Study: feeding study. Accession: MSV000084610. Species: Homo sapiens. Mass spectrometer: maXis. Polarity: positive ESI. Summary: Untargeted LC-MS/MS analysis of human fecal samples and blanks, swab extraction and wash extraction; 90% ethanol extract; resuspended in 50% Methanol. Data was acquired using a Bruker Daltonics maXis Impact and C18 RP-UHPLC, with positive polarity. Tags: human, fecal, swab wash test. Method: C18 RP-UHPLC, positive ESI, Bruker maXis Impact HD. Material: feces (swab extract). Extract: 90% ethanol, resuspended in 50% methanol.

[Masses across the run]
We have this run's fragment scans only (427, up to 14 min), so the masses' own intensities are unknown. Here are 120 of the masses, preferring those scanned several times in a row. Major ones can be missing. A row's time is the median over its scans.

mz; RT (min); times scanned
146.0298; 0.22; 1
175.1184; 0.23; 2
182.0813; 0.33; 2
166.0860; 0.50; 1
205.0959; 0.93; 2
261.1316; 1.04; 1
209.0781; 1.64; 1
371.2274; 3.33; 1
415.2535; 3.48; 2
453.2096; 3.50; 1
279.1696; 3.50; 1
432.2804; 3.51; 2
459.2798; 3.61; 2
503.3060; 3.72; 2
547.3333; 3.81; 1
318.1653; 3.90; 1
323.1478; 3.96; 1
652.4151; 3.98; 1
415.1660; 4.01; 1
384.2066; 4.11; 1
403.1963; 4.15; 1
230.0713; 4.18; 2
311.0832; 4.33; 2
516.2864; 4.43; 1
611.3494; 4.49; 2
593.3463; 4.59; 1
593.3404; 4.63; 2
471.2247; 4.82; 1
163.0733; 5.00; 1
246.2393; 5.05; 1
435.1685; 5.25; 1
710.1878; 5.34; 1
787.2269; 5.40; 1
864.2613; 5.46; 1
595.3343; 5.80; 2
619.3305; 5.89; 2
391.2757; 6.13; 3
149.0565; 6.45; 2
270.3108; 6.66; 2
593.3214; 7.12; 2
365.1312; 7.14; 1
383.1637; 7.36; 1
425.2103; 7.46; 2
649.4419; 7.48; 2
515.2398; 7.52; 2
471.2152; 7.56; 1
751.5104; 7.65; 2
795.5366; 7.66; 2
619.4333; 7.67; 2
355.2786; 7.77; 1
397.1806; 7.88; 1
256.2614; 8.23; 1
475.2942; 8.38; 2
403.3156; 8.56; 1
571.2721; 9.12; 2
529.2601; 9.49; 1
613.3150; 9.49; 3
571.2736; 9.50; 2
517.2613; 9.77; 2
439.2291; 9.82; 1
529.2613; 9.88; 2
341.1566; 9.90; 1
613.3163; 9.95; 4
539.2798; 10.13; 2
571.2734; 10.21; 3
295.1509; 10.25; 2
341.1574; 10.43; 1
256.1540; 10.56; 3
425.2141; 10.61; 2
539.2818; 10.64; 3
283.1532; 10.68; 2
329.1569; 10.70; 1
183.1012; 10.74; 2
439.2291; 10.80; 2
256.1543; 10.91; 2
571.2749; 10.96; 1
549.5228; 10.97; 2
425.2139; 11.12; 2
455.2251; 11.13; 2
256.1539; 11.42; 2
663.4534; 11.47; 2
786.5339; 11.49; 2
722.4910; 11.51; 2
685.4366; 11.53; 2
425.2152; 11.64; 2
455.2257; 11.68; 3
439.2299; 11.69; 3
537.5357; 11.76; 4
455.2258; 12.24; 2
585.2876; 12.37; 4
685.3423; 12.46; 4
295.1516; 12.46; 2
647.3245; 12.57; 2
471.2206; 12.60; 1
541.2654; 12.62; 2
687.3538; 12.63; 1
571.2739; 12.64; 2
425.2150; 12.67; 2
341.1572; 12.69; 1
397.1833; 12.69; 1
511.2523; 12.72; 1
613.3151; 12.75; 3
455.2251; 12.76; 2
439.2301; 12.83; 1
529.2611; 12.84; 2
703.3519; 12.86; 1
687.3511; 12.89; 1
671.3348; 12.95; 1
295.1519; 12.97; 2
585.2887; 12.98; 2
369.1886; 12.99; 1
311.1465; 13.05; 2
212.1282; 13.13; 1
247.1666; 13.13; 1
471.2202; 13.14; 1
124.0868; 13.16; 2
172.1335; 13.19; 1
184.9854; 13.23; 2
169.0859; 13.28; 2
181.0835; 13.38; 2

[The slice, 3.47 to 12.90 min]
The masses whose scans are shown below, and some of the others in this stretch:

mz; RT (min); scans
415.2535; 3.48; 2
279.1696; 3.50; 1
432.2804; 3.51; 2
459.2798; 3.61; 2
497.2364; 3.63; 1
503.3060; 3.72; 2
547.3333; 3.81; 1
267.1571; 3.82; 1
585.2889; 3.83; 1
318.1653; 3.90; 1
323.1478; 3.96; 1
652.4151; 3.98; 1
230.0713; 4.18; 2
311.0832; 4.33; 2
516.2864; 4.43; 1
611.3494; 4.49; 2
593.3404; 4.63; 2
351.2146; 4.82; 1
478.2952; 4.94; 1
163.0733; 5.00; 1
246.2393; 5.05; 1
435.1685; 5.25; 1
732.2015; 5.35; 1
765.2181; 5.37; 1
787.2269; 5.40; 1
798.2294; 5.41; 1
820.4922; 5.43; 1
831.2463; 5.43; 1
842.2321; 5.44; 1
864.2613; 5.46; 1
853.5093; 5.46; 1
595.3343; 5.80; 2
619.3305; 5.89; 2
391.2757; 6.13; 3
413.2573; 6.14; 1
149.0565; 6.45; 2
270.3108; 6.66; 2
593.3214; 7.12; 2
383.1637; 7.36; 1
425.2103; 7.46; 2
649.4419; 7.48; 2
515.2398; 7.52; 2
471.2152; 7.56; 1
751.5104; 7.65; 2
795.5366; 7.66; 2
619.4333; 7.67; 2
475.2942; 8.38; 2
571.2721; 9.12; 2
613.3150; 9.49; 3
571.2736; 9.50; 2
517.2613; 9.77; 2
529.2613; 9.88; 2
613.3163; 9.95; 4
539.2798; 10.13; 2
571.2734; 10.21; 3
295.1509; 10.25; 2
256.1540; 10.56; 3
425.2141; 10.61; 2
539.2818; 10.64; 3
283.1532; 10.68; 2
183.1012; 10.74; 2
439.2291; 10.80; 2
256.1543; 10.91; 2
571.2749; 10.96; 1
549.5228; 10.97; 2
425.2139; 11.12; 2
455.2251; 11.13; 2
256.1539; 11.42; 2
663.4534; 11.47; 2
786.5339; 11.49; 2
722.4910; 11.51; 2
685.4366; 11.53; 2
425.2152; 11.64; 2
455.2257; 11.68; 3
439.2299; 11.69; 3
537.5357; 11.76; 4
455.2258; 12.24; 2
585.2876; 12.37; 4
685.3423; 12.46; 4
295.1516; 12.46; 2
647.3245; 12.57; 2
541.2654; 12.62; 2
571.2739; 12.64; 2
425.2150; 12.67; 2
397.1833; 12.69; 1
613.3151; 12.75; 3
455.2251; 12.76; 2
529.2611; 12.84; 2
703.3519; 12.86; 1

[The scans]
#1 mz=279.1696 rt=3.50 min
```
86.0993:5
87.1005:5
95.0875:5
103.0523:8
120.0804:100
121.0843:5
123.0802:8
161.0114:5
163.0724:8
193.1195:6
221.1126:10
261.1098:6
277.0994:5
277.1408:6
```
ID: C15H23N2O3+; most likely C15H22N2O3 as [M+H]+. No structure assigned. This scan alone may not settle the call.
Chance of each structure for C15H22N2O3 [M+H]+: H-Phe-Leu-OH, CC(C)CC(NC(=O)C(N)Cc1ccccc1)C(=O)O: 0.19; Phenylalanylisoleucine, CCC(C)C(NC(=O)C(N)Cc1ccccc1)C(=O)O: 0.09; none of these: 0.72
Peak formulas, by exact mass: 120.0804 C8H10N+

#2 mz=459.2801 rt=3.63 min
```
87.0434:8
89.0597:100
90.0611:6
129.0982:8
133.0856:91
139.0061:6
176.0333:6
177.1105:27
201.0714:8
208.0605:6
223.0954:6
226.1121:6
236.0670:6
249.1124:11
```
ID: [M+H]+ of C20H42O11, probably decaethylene glycol, OCCOCCOCCOCCOCCOCCOCCOCCOCCOCCO.
Chance of each structure for C20H42O11 [M+H]+: decaethylene glycol, OCCOCCOCCOCCOCCOCCOCCOCCOCCOCCO: 0.88; none of these: 0.12
Peak formulas, by exact mass: 87.0434 C4H7O2+; 89.0597 C4H9O2+; 133.0856 C6H13O3+; 177.1105 C8H17O4+; 249.1124 C14H17O4+

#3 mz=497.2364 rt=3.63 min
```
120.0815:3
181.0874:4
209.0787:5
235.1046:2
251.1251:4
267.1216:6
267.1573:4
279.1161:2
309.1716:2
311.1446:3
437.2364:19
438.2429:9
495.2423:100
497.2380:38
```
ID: Appears at about the same time as scan 2, and the two masses fit one molecule, C20H42O11, as [M+H]+ there and [M+K]+ here. The ion is then C20H42KO11+.

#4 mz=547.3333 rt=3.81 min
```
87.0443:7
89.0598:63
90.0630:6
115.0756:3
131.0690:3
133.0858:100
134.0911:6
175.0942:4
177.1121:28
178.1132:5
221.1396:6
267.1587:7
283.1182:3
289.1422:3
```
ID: [M+H]+ of C24H50O13; best candidate, uncertain: dodecaethylene glycol, OCCOCCOCCOCCOCCOCCOCCOCCOCCOCCOCCOCCO.
Chance of each structure for C24H50O13 [M+H]+: dodecaethylene glycol, OCCOCCOCCOCCOCCOCCOCCOCCOCCOCCOCCOCCO: 0.67; none of these: 0.33
Peak formulas, by exact mass: 87.0443 C4H7O2+; 89.0598 C4H9O2+; 133.0858 C6H13O3+; 177.1121 C8H17O4+; 221.1396 C10H21O5+; 267.1587 C15H23O4+

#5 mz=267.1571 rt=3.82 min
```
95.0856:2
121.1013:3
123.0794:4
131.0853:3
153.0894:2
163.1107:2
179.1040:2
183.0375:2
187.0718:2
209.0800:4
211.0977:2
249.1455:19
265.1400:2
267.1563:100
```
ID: The ion is C15H23O4+. This scan alone may not settle the call.

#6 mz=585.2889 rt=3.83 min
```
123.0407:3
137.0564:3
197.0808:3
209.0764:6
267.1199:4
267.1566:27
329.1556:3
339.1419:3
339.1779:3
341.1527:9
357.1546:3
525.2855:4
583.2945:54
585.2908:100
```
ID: Elutes with scan 4, and the two masses fit one molecule, C24H50O13, as [M+H]+ there and [M+K]+ here. So this ion is probably C24H50KO13+.

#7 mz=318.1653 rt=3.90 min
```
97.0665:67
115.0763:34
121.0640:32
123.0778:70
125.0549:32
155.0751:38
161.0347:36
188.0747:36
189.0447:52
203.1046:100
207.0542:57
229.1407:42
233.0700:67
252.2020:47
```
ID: Ion formula probably C16H25NNaO4+. Another ion of the same compound would help confirm this.

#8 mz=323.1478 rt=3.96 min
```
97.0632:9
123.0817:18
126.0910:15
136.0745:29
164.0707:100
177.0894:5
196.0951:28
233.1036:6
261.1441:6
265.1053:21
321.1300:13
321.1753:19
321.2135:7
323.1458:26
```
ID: Ion formula probably C15H24NaO6+. This spectrum alone may not be enough to confirm it.

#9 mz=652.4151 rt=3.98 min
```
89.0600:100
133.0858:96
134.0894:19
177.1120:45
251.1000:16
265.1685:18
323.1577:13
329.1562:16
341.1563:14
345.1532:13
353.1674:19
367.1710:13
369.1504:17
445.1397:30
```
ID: [M+NH4]+ of C28H58O15, probably HO-PEG14-OH, OCCOCCOCCOCCOCCOCCOCCOCCOCCOCCOCCOCCOCCOCCO.
Chance of each structure for C28H58O15 [M+NH4]+: HO-PEG14-OH, OCCOCCOCCOCCOCCOCCOCCOCCOCCOCCOCCOCCOCCOCCO: 0.85; none of these: 0.15
Peak formulas, by exact mass: 89.0600 C4H9O2+; 133.0858 C6H13O3+; 177.1120 C8H17O4+; 345.1532 C16H25O8+

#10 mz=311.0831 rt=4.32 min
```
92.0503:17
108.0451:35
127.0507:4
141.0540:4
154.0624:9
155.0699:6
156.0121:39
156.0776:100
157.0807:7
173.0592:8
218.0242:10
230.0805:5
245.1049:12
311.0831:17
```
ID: [M+H]+ of C12H14N4O4S, probably Sulfadimethoxine, COc1cc(NS(=O)(=O)c2ccc(N)cc2)nc(OC)n1.
Chance of each structure for C12H14N4O4S [M+H]+: Sulfadimethoxine, COc1cc(NS(=O)(=O)c2ccc(N)cc2)nc(OC)n1: 0.79; sulphamoprine, COc1cc(OC)nc(NS(=O)(=O)c2ccc(N)cc2)n1: 0.09; Sulfadoxine, COc1ncnc(NS(=O)(=O)c2ccc(N)cc2)c1OC: 0.05; none of these: 0.07
Peak formulas, by exact mass: 92.0503 C6H6N+; 108.0451 C6H6NO+; 127.0507 C5H7N2O2+; 155.0699 C8H11O3+; 156.0121 C6H6NO2S+; 156.0776 C6H10N3O2+; 218.0242 C6H8N3O4S+ (loss of C6H7N); 245.1049 C12H13N4O2+ (loss of H2O2S); 311.0831 precursor

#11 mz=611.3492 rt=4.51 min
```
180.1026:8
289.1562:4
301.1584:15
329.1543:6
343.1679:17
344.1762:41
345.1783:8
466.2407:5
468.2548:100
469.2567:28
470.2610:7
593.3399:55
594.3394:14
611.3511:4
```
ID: Mass differences fit H2O to 593.3399. Candidate ion formulas, none certain: C38H47N2O5+ 0.27.

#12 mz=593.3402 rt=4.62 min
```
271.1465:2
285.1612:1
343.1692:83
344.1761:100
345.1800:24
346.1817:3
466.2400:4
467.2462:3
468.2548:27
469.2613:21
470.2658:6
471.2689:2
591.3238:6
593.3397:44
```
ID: C33H45N4O6+; most likely C33H44N4O6 as [M+H]+. No structure assigned. This scan alone may not settle the call.
Chance of each structure for C33H44N4O6 [M+H]+: CCC1=C(C)C(=O)NC1CC1=NC(=Cc2[nH]c(CC3NC(=O)C(CC)C3C)c(C)c2CCC(=O)O)C(CCC(=O)O)=C1C (in silico): 0.10; CCC=C(C)C(Cc1[nH]c(C=C2N=C(CC3NC(=O)C(C)=C3CC)C(C)=C2CCC(=O)O)c(CCC(=O)O)c1C)NC=O: 0.03; none of these: 0.87
Peak formulas, by exact mass: 343.1692 C24H23O2+; 344.1761 C22H22N3O+; 468.2548 C31H34NO3+; 593.3397 precursor

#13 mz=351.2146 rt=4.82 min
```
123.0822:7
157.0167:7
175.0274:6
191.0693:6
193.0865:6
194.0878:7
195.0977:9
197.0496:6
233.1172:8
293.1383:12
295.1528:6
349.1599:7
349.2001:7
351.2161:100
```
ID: Ion formula probably C20H31O5+. This scan alone may not settle the call.

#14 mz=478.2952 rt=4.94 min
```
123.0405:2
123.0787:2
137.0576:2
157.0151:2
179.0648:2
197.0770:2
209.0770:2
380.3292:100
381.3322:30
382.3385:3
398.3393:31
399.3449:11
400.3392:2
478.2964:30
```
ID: Ion formula probably C27H44NO4S+. Class: Steroids and steroid derivatives.
Peak formulas, by exact mass: 380.3292 C27H42N+ (loss of H2O4S); 398.3393 C27H44NO+ (loss of SO3); 478.2964 precursor

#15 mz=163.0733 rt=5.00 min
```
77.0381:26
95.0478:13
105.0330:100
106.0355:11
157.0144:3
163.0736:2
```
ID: Unassigned.

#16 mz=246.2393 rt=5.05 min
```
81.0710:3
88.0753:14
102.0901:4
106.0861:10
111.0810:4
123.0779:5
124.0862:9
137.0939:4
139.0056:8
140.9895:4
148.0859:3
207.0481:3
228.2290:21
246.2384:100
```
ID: Mass differences fit H2O to 228.2290.

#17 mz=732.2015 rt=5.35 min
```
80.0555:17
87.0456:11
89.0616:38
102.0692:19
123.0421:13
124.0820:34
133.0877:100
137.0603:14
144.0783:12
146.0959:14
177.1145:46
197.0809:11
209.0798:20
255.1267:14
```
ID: By mass alone: 87.0456 C4H7O2+.

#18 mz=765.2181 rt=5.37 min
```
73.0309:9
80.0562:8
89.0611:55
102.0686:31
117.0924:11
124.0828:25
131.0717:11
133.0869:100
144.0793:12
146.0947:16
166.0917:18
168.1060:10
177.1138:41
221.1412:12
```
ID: By mass alone: 117.0924 C6H13O2+, 89.0611 C4H9O2+. Commonly read as 89.0611 (polyethylene glycol unit), though other structures fit.

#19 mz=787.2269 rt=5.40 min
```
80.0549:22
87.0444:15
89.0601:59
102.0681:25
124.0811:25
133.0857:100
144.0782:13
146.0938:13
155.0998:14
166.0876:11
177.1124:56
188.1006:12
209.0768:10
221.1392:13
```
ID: By mass alone: 89.0601 C4H9O2+, 87.0444 C4H7O2+. Commonly read as 89.0601 (polyethylene glycol unit), though other structures fit.

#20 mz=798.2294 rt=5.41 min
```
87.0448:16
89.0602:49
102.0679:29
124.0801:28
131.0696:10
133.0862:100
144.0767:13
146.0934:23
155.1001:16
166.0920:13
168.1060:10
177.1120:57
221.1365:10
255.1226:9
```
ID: By mass alone: 89.0602 C4H9O2+, 87.0448 C4H7O2+. Commonly read as 89.0602 (polyethylene glycol unit), though other structures fit.

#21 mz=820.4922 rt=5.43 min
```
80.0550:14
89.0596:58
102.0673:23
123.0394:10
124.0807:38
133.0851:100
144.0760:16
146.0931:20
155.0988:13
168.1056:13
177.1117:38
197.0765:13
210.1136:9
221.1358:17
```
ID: By mass alone: 89.0596 C4H9O2+. Commonly read as 89.0596 (polyethylene glycol unit), though other structures fit.

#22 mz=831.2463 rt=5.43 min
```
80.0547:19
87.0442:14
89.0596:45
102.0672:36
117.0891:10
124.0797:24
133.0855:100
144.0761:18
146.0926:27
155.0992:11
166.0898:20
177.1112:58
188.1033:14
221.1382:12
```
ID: By mass alone: 89.0596 C4H9O2+, 87.0442 C4H7O2+. Commonly read as 89.0596 (polyethylene glycol unit), though other structures fit.

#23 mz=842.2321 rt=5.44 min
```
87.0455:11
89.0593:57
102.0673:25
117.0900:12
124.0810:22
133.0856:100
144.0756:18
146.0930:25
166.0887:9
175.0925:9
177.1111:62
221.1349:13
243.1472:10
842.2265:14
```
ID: By mass alone: 89.0593 C4H9O2+, 87.0455 C4H7O2+. Commonly read as 89.0593 (polyethylene glycol unit), though other structures fit.

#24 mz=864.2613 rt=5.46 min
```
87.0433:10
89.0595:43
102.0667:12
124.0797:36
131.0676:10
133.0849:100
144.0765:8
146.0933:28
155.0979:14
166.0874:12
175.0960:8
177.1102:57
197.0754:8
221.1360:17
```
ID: By mass alone: 89.0595 C4H9O2+, 87.0433 C4H7O2+. Commonly read as 89.0595 (polyethylene glycol unit), though other structures fit.

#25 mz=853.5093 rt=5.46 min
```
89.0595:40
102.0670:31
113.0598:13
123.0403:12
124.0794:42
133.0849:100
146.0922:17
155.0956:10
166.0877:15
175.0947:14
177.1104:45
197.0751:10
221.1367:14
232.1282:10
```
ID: By mass alone: 89.0595 C4H9O2+. Commonly read as 89.0595 (polyethylene glycol unit), though other structures fit.

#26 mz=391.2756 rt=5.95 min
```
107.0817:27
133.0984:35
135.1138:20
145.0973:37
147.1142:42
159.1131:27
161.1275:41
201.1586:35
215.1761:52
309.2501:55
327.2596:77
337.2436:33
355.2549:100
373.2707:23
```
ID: Mass differences fit 2 H2O to 355.2549, 3 H2O to 337.2436, CH2O2 + H2O to 327.2596.

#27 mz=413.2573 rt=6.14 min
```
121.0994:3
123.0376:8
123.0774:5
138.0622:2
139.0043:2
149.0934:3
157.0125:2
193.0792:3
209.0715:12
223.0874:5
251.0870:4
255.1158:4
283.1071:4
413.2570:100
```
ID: Unassigned.

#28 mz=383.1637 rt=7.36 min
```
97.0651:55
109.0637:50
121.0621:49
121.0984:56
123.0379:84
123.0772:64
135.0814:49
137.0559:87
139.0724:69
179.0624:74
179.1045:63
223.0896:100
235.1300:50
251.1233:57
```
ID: Mass differences fit C5H8O4 to 251.1233.

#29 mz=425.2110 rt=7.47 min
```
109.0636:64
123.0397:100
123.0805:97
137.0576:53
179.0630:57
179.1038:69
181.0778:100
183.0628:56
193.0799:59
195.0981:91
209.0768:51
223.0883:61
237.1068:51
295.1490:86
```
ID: Ion formula probably C20H34NaO8+. This scan alone may not settle the call. Some main peaks are unassigned, so the spectrum may be mixed.

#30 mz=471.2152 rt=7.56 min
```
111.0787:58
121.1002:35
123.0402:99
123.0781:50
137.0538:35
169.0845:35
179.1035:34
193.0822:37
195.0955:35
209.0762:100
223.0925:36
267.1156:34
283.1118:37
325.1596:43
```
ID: Mass differences fit C6H10O4 to 325.1596.

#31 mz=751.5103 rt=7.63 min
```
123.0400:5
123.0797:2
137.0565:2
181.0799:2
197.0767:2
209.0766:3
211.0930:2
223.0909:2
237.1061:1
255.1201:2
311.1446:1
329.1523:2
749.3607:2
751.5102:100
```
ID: Ion formula probably C37H76NaO13+. Another ion of the same compound would help confirm this.

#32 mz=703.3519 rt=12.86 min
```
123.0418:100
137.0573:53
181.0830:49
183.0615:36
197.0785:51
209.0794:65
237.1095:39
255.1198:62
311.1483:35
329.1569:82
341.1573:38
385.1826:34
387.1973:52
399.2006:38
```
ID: Candidate ion formulas, none certain: C32H56NaO15+ 0.10.

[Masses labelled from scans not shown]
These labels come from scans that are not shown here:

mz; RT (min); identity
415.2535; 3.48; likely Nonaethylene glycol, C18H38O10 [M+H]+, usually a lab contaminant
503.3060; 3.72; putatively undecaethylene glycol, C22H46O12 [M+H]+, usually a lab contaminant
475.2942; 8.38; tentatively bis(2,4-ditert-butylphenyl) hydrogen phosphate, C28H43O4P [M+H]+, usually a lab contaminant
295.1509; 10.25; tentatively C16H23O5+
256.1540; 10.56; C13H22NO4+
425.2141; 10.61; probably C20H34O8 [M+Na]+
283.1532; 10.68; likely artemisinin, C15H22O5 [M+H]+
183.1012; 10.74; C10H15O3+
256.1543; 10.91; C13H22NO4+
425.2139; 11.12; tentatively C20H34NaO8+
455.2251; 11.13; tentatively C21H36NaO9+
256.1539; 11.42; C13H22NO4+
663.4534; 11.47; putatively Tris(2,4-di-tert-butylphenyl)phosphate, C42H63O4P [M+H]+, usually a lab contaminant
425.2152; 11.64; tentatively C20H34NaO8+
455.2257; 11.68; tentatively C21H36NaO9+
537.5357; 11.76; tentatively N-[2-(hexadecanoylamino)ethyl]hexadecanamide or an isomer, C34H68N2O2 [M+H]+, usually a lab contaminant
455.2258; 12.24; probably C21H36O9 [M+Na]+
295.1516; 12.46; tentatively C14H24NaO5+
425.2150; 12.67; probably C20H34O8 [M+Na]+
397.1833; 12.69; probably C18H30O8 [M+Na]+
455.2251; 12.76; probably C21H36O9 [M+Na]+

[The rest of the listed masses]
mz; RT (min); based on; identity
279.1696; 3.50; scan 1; probably C15H22N2O3 [M+H]+
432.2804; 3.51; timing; probably [M+NH4]+ of the molecule that gives 415.2535 (likely Nonaethylene glycol), usually a lab contaminant
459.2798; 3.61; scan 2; likely decaethylene glycol, C20H42O11 [M+H]+, usually a lab contaminant
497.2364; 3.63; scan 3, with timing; probably [M+K]+ of the molecule that gives 459.2798 (likely decaethylene glycol), usually a lab contaminant
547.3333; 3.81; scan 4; tentatively dodecaethylene glycol, C24H50O13 [M+H]+, usually a lab contaminant
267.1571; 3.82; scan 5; probably C15H23O4+
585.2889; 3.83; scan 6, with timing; probably [M+K]+ of the molecule that gives 547.3333 (tentatively dodecaethylene glycol), usually a lab contaminant
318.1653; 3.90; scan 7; tentatively C16H25NNaO4+
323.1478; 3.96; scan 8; tentatively C15H24NaO6+
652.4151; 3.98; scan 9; likely HO-PEG14-OH, C28H58O15 [M+NH4]+, usually a lab contaminant
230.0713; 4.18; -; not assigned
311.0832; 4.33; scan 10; likely Sulfadimethoxine, C12H14N4O4S [M+H]+, often an added standard
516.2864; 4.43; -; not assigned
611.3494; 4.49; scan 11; not assigned
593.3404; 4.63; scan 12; probably C33H44N4O6 [M+H]+
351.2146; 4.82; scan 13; tentatively C20H31O5+
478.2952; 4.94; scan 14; tentatively C27H44NO4S+
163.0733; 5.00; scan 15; not assigned
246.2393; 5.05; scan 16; not assigned
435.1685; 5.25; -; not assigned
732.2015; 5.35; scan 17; not assigned
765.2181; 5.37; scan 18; not assigned
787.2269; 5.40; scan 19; not assigned
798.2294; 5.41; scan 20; not assigned
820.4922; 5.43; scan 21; not assigned
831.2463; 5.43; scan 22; not assigned
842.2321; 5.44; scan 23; not assigned
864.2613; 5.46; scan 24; not assigned
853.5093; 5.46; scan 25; not assigned
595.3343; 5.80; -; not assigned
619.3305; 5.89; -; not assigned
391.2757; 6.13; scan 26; not assigned
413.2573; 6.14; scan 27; not assigned
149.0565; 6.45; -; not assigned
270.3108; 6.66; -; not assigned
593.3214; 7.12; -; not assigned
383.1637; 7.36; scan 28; not assigned
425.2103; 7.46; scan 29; tentatively C20H34NaO8+ (the spectrum may be mixed)
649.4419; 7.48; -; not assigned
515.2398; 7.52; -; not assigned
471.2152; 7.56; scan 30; not assigned
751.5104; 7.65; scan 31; tentatively C37H76NaO13+
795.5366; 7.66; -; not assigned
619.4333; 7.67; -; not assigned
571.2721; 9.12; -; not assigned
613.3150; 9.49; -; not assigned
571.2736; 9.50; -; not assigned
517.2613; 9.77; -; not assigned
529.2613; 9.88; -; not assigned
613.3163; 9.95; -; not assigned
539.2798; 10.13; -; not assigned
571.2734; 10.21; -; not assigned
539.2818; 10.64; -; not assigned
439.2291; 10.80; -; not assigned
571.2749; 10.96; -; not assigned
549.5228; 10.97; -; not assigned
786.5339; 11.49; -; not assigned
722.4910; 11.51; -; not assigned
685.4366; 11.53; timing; probably [M+Na]+ of the molecule that gives 663.4534 (putatively Tris(2,4-di-tert-butylphenyl)phosphate), usually a lab contaminant
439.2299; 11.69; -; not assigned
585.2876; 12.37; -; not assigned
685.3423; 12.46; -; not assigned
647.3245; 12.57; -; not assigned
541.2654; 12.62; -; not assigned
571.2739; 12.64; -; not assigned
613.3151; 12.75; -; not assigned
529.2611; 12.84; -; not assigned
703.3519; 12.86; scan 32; not assigned

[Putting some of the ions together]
- At 3.48 min, 2 masses probably come from one molecule, likely Nonaethylene glycol (C18H38O10), usually a lab contaminant: 415.2535 [M+H]+ and 432.2804 [M+NH4]+.
- At 3.61 min, 2 masses probably come from one molecule, likely decaethylene glycol (C20H42O11), usually a lab contaminant: 459.2798 [M+H]+ and 497.2364 [M+K]+.
- At 3.81 min, 2 masses probably come from one molecule, tentatively dodecaethylene glycol (C24H50O13), usually a lab contaminant: 547.3333 [M+H]+ and 585.2889 [M+K]+.
- At 11.47 min, 2 masses probably come from one molecule, putatively Tris(2,4-di-tert-butylphenyl)phosphate (C42H63O4P), usually a lab contaminant: 663.4534 [M+H]+ and 685.4366 [M+Na]+.